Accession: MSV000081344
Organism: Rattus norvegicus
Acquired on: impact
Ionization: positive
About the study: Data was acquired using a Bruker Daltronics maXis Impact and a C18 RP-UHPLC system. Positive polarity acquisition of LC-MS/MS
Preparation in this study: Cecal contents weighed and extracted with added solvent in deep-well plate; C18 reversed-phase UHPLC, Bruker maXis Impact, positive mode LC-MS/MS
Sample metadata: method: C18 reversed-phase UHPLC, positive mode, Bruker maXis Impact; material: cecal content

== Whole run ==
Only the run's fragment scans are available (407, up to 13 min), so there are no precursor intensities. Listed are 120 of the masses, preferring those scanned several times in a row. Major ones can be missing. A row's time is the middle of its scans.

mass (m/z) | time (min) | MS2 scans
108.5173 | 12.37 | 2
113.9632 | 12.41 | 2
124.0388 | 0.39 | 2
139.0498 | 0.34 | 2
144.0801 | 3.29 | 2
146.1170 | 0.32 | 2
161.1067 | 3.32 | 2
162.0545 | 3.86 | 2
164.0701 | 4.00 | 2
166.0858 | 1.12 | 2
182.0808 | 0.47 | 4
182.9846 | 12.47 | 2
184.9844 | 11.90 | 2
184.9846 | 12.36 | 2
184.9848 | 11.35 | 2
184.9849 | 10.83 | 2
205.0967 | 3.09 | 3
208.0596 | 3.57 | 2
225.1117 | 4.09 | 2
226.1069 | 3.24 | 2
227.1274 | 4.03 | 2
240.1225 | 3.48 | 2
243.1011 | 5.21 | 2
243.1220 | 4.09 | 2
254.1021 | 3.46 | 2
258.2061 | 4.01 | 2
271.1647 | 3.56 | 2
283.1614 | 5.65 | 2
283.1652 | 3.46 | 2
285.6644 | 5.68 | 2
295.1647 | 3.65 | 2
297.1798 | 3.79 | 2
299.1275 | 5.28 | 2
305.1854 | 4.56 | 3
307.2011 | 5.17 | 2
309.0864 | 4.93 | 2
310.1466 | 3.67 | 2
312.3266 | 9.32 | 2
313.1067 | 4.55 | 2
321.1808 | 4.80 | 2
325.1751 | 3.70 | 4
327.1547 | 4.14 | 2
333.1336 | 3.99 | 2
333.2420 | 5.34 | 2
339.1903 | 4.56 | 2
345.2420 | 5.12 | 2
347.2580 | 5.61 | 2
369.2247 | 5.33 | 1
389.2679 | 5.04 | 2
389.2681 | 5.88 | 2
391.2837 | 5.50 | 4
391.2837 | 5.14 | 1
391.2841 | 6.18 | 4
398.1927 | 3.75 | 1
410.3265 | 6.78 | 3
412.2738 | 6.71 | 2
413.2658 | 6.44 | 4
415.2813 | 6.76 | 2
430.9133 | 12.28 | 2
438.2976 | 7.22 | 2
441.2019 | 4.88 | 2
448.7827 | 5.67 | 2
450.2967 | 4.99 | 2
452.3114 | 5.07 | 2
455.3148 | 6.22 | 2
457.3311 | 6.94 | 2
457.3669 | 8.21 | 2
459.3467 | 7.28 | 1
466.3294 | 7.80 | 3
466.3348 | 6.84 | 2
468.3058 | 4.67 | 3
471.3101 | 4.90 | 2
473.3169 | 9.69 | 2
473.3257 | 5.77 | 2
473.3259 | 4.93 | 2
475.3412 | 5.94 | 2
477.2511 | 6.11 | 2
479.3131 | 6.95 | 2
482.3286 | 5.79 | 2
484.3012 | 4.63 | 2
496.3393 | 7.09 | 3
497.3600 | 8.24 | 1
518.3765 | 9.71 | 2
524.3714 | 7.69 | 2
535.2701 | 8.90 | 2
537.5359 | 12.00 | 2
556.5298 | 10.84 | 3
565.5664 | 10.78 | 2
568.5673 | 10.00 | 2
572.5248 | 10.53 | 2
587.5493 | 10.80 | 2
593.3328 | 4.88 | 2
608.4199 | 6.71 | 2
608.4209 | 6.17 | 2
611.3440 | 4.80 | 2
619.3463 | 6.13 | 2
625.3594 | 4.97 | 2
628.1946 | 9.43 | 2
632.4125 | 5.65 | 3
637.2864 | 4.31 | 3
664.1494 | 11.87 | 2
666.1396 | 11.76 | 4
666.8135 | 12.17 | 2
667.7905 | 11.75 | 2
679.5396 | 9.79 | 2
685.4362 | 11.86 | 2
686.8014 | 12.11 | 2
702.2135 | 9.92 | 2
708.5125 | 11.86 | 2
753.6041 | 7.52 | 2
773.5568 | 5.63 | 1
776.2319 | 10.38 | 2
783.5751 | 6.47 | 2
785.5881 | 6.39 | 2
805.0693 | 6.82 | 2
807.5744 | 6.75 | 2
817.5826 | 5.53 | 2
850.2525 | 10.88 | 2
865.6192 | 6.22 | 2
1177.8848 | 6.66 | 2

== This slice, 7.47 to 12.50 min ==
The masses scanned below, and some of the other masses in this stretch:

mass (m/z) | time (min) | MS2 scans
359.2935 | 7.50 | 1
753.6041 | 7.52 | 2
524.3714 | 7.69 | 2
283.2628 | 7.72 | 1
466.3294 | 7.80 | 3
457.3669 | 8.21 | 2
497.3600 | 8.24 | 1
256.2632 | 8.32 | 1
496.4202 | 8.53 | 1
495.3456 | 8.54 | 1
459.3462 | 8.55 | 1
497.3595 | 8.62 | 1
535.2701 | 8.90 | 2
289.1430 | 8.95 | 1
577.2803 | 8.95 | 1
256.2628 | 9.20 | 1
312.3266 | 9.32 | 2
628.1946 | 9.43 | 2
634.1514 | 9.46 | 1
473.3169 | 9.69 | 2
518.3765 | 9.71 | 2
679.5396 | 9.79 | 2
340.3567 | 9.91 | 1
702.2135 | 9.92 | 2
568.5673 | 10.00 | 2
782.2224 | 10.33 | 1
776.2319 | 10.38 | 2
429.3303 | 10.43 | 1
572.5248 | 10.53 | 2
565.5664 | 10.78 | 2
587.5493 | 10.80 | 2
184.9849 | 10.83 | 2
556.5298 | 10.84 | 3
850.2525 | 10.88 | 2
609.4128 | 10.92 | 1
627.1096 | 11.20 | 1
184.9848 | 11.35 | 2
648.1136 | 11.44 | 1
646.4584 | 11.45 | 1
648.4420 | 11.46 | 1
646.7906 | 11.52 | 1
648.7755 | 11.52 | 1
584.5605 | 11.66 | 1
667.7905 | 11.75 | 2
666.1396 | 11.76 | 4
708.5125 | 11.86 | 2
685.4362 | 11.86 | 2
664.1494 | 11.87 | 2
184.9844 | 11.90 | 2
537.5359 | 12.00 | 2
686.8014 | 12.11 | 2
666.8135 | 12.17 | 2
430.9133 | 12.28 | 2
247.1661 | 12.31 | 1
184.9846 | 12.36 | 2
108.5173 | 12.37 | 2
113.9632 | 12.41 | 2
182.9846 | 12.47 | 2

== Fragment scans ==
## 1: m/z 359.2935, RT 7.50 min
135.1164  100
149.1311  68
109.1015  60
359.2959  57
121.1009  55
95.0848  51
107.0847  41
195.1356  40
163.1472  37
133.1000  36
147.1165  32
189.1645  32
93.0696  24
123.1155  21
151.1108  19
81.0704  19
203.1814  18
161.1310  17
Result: Tentative formulas, best first: C24H39O2+, score 0.93. Under C24H39O2+: fragment formulas: 163.1472 C12H19+, 161.1310 C12H17+, 151.1108 C10H15O+, 149.1311 C11H17+, 147.1165 C11H15+, 135.1164 C10H15+, 133.1000 C10H13+, 123.1155 C9H15+, 121.1009 C9H13+, 109.1015 C8H13+, 107.0847 C8H11+, 95.0848 C7H11+, 93.0696 C7H9+, 81.0704 C6H9+.

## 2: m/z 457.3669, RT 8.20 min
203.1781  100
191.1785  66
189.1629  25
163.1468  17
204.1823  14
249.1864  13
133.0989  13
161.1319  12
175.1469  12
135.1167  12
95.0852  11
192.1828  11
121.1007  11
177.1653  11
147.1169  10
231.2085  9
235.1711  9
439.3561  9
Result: Tentatively Oleanolic acid, CC1(C)CCC2(C(=O)O)CCC3(C)C(=CCC4C5(C)CCC(O)C(C)(C)C5CCC43C)C2C1 or a related isomer (C30H48O3, [M+H]+).
Ranked candidates for C30H48O3 [M+H]+: Oleanolic acid, CC1(C)CCC2(C(=O)O)CCC3(C)C(=CCC4C5(C)CCC(O)C(C)(C)C5CCC43C)C2C1 (21%) | Ursolic acid, CC1CCC2(C(=O)O)CCC3(C)C(=CCC4C5(C)CCC(O)C(C)(C)C5CCC43C)C2C1C (12%) | Katonic acid, CC1(C(=O)O)CCC2(C)CCC3(C)C(=CCC4C5(C)CCC(O)C(C)(C)C5CCC43C)C2C1 (7%) | Ursolic acid (Malol), CC1CC(C(=O)O)C2CCC3(C)C(=CCC4C5(C)CCC(O)C(C)(C)C5CCC43C)C2C1C (5%) | Oleanolic Acid (Caryophyllin), CC1(C)CC(C(=O)O)C2CCC3(C)C(=CCC4C5(C)CCC(O)C(C)(C)C5CCC43C)C2C1 (5%) | not listed (50%)
Assigned peaks: m/z 95.0852 C7H11+ | m/z 121.1007 C9H13+ | m/z 135.1167 C10H15+ | m/z 147.1169 C11H15+ | m/z 161.1319 C12H17+ | m/z 163.1468 C12H19+ | m/z 175.1469 C13H19+ | m/z 189.1629 C14H21+ | m/z 191.1785 C14H23+ | m/z 203.1781 C15H23+ | m/z 231.2085 C17H27+ | m/z 439.3561 C30H47O2+ (loss of H2O)

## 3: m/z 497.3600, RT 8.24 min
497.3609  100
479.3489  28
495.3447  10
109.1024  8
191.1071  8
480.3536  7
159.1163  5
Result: C30H50NaO4+; most likely C30H50O4 as [M+Na]+. No structure assigned.

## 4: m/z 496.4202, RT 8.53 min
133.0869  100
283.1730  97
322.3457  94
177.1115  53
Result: C26H58NO7+; most likely C26H54O7 as [M+NH4]+. No structure assigned.

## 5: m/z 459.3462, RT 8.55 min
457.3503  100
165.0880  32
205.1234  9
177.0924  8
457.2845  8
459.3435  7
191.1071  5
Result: Tentative composition C29H47O4+. A better scan would help confirm this. Some main peaks are unassigned, so the spectrum may be mixed.

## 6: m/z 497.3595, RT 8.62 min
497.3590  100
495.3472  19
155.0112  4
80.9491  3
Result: Tentative composition C30H50NaO4+. A better scan would help confirm this.

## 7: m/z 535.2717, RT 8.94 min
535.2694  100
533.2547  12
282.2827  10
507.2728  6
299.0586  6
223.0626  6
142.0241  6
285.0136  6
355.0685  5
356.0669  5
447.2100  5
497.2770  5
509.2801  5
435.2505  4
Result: Likely siloxane background ion.

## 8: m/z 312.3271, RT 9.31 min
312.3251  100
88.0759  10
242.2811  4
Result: C20H42NO+; most likely C20H41NO as [M+H]+. No structure assigned.
Ranked candidates for C20H41NO [M+H]+: N-hexadecylbutanamide, CCCCCCCCCCCCCCCCNC(=O)CCC (14%) | N-hexadecyl-2-methylpropanamide, CCCCCCCCCCCCCCCCNC(=O)C(C)C (5%) | not listed (81%)
Assigned peaks: m/z 88.0759 C4H10NO+ | m/z 312.3251 precursor

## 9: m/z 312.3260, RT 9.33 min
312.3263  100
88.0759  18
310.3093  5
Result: C20H42NO+; most likely C20H41NO as [M+H]+. No structure assigned.
Ranked candidates for C20H41NO [M+H]+: 4-hexadecylmorpholine, CCCCCCCCCCCCCCCCN1CCOCC1 (34%) | not listed (66%)
Assigned peaks: m/z 88.0759 C4H10NO+ | m/z 312.3263 precursor

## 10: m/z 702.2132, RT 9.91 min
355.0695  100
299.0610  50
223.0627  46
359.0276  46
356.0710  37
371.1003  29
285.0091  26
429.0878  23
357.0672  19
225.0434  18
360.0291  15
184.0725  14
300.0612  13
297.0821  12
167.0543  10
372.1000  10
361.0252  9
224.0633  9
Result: Likely siloxane background ion.

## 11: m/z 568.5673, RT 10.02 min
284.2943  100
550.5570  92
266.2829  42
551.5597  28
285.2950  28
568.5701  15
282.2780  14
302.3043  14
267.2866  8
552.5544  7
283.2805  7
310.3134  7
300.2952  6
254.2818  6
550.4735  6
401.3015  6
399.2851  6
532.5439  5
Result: Probably Cer 36:0;O2, C36H73NO3, as [M+H]+.
Assigned peaks: m/z 254.2818 C17H36N+ | m/z 266.2829 C18H36N+ | m/z 282.2780 C18H36NO+ | m/z 284.2943 C18H38NO+ | m/z 302.3043 C18H40NO2+ | m/z 532.5439 C36H70NO+ (loss of 2 H2O) | m/z 568.5701 precursor

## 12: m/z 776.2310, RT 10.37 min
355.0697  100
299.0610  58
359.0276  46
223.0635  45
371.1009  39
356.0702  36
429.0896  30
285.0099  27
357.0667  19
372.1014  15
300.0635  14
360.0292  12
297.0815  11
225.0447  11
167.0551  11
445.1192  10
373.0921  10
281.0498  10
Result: Likely siloxane background ion.

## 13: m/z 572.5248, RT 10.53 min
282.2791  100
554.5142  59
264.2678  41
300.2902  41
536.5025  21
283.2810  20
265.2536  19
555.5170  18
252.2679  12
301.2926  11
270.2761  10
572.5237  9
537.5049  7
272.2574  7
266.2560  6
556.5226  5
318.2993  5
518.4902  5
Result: C34H70NO5+; most likely C34H69NO5 as [M+H]+. No structure assigned.
Assigned peaks: m/z 252.2679 C17H34N+ | m/z 264.2678 C18H34N+ | m/z 272.2574 C16H34NO2+ | m/z 282.2791 C18H36NO+ | m/z 300.2902 C18H38NO2+ | m/z 318.2993 C18H40NO3+ | m/z 518.4902 C34H64NO2+ (loss of 3 H2O) | m/z 536.5025 C34H66NO3+ (loss of 2 H2O) | m/z 554.5142 C34H68NO4+ (loss of H2O) | m/z 572.5237 precursor

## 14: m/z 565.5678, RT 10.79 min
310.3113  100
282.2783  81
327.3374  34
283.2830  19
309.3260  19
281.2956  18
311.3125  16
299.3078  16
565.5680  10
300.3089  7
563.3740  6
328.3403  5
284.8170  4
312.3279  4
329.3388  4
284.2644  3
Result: Tentative composition C36H73N2O2+. The call may need more than this one scan.
Ranked candidates for C36H72N2O2 [M+H]+: N-[2-(hexadecanoylamino)ethyl]octadecanamide, CCCCCCCCCCCCCCCCCC(=O)NCCNC(=O)CCCCCCCCCCCCCCC (10%) | CCCCCCCCCCCCCCCC(=O)NCCN(CC)C(=O)CCCCCCCCCCCCCCC (in silico) (4%) | not listed (86%)
Assigned peaks: m/z 281.2956 C18H37N2+ | m/z 282.2783 C18H36NO+ | m/z 309.3260 C20H41N2+ | m/z 327.3374 C20H43N2O+ | m/z 565.5680 precursor

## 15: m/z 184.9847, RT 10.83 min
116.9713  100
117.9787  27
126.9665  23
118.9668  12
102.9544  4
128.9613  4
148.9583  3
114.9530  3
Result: Likely inorganic or metal-containing ion.

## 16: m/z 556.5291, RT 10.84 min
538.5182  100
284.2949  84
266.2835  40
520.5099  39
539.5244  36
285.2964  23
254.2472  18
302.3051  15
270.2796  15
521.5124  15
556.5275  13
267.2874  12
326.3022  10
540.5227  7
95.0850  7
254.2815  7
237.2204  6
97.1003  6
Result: Probably Cer 34:0;O3, C34H69NO4, as [M+H]+.
Assigned peaks: m/z 95.0850 C7H11+ | m/z 97.1003 C7H13+ | m/z 237.2204 C16H29O+ | m/z 254.2472 C16H32NO+ | m/z 266.2835 C18H36N+ | m/z 284.2949 C18H38NO+ | m/z 302.3051 C18H40NO2+ | m/z 326.3022 C20H40NO2+ | m/z 538.5182 C34H68NO3+ (loss of H2O) | m/z 556.5275 precursor

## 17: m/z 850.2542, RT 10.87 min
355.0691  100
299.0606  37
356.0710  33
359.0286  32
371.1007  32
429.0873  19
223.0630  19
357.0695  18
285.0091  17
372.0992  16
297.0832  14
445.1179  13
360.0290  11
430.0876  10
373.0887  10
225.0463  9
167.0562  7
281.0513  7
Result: Likely siloxane background ion.

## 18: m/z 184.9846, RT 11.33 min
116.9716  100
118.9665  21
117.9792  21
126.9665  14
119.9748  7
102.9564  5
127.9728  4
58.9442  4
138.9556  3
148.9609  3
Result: Likely inorganic or metal-containing ion.

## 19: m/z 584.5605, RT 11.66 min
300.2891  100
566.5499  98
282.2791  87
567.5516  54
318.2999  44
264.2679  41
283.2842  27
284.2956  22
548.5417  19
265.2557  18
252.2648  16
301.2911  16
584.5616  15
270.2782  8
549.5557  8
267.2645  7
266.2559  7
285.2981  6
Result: C36H74NO4+; most likely C36H73NO4 as [M+H]+. No structure assigned.
Assigned peaks: m/z 264.2679 C18H34N+ | m/z 270.2782 C17H36NO+ | m/z 282.2791 C18H36NO+ | m/z 300.2891 C18H38NO2+ | m/z 318.2999 C18H40NO3+ | m/z 566.5499 C36H72NO3+ (loss of H2O) | m/z 584.5616 precursor

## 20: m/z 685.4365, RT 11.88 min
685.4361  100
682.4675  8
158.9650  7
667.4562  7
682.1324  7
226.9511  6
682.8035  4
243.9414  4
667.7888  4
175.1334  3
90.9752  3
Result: Tentative composition C42H63NaO4P+. Another ion of the same compound would help confirm this.

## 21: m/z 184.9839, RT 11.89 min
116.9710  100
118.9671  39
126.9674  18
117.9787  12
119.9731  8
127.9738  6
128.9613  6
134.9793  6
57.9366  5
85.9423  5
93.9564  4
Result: Likely inorganic or metal-containing ion.

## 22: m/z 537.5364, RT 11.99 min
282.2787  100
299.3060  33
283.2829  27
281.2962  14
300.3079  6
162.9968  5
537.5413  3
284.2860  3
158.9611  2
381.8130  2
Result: Tentatively N-[2-(hexadecanoylamino)ethyl]hexadecanamide, CCCCCCCCCCCCCCCC(=O)NCCNC(=O)CCCCCCCCCCCCCCC or a related isomer (C34H68N2O2, [M+H]+). A better scan would help confirm this.
Assigned peaks: m/z 282.2787 C18H36NO+ | m/z 299.3060 C18H39N2O+

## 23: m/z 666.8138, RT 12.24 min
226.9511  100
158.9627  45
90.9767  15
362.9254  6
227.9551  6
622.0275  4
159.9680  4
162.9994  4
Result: Likely inorganic or metal-containing ion.

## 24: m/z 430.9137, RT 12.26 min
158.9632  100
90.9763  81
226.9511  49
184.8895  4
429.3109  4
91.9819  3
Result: Likely salt cluster ion.

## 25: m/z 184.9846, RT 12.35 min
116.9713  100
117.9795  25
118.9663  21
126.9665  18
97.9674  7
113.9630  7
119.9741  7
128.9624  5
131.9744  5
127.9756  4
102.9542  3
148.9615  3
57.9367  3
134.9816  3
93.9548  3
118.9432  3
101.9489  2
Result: Likely inorganic or metal-containing ion.

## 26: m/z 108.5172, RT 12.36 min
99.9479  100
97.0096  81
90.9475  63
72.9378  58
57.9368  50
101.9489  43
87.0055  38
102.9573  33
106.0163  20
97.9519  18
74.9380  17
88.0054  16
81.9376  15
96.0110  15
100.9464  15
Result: Likely inorganic or metal-containing ion. A better scan would help confirm this.

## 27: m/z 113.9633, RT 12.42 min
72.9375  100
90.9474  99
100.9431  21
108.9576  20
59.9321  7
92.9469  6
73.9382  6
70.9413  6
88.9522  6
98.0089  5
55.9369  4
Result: Likely inorganic or metal-containing ion.

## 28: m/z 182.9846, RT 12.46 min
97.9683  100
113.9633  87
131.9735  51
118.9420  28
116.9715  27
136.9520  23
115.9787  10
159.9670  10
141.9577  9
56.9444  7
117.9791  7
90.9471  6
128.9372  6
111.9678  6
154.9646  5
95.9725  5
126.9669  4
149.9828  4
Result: Likely inorganic or metal-containing ion.

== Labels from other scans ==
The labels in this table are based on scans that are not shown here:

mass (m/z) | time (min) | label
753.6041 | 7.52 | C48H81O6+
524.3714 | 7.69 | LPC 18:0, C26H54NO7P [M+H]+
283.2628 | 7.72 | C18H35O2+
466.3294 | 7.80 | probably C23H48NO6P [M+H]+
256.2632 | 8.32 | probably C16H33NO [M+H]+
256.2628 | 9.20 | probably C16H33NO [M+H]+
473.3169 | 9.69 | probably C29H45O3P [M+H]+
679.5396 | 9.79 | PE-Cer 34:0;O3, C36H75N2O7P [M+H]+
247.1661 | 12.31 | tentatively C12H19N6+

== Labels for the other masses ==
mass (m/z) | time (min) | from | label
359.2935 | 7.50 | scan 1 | unlabelled
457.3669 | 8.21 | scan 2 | tentatively Oleanolic acid or an isomer, C30H48O3 [M+H]+
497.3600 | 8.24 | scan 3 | probably C30H50O4 [M+Na]+
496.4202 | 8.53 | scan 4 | probably C26H54O7 [M+NH4]+
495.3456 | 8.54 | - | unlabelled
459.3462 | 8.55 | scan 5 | tentatively C29H47O4+ (the spectrum may be mixed)
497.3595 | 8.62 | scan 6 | tentatively C30H50NaO4+
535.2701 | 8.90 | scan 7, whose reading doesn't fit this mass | unlabelled
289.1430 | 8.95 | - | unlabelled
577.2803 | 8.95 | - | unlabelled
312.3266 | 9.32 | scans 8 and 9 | probably C20H41NO [M+H]+
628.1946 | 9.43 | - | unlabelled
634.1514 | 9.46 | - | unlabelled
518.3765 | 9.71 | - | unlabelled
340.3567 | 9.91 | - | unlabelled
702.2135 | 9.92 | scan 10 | probably a siloxane background ion
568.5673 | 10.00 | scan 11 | likely Cer 36:0;O2, C36H73NO3 [M+H]+
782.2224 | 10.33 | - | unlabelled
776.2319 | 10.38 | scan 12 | probably a siloxane background ion
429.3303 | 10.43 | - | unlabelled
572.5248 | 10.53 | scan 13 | probably C34H69NO5 [M+H]+
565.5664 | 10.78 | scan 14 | tentatively C36H73N2O2+
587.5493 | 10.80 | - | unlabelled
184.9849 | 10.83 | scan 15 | probably an inorganic or metal-containing ion
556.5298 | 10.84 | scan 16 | likely Cer 34:0;O3, C34H69NO4 [M+H]+
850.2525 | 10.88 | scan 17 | probably a siloxane background ion
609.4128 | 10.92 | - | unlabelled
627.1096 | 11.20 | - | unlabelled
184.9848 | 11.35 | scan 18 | probably an inorganic or metal-containing ion
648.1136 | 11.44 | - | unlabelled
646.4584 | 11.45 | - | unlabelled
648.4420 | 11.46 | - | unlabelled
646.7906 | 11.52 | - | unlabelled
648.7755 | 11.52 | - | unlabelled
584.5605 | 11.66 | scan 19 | probably C36H73NO4 [M+H]+
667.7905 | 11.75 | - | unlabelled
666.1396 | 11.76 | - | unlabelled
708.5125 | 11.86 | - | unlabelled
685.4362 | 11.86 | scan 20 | tentatively C42H63NaO4P+
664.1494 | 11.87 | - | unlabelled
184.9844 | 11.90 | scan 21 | probably an inorganic or metal-containing ion
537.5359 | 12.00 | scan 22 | tentatively N-[2-(hexadecanoylamino)ethyl]hexadecanamide or an isomer, C34H68N2O2 [M+H]+, usually a lab contaminant
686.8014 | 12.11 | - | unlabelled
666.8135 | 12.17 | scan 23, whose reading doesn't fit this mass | unlabelled
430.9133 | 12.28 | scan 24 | probably a salt cluster ion
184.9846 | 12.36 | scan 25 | probably an inorganic or metal-containing ion
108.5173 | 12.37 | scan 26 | probably an inorganic or metal-containing ion
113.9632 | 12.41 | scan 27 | probably an inorganic or metal-containing ion
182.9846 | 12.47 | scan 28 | probably an inorganic or metal-containing ion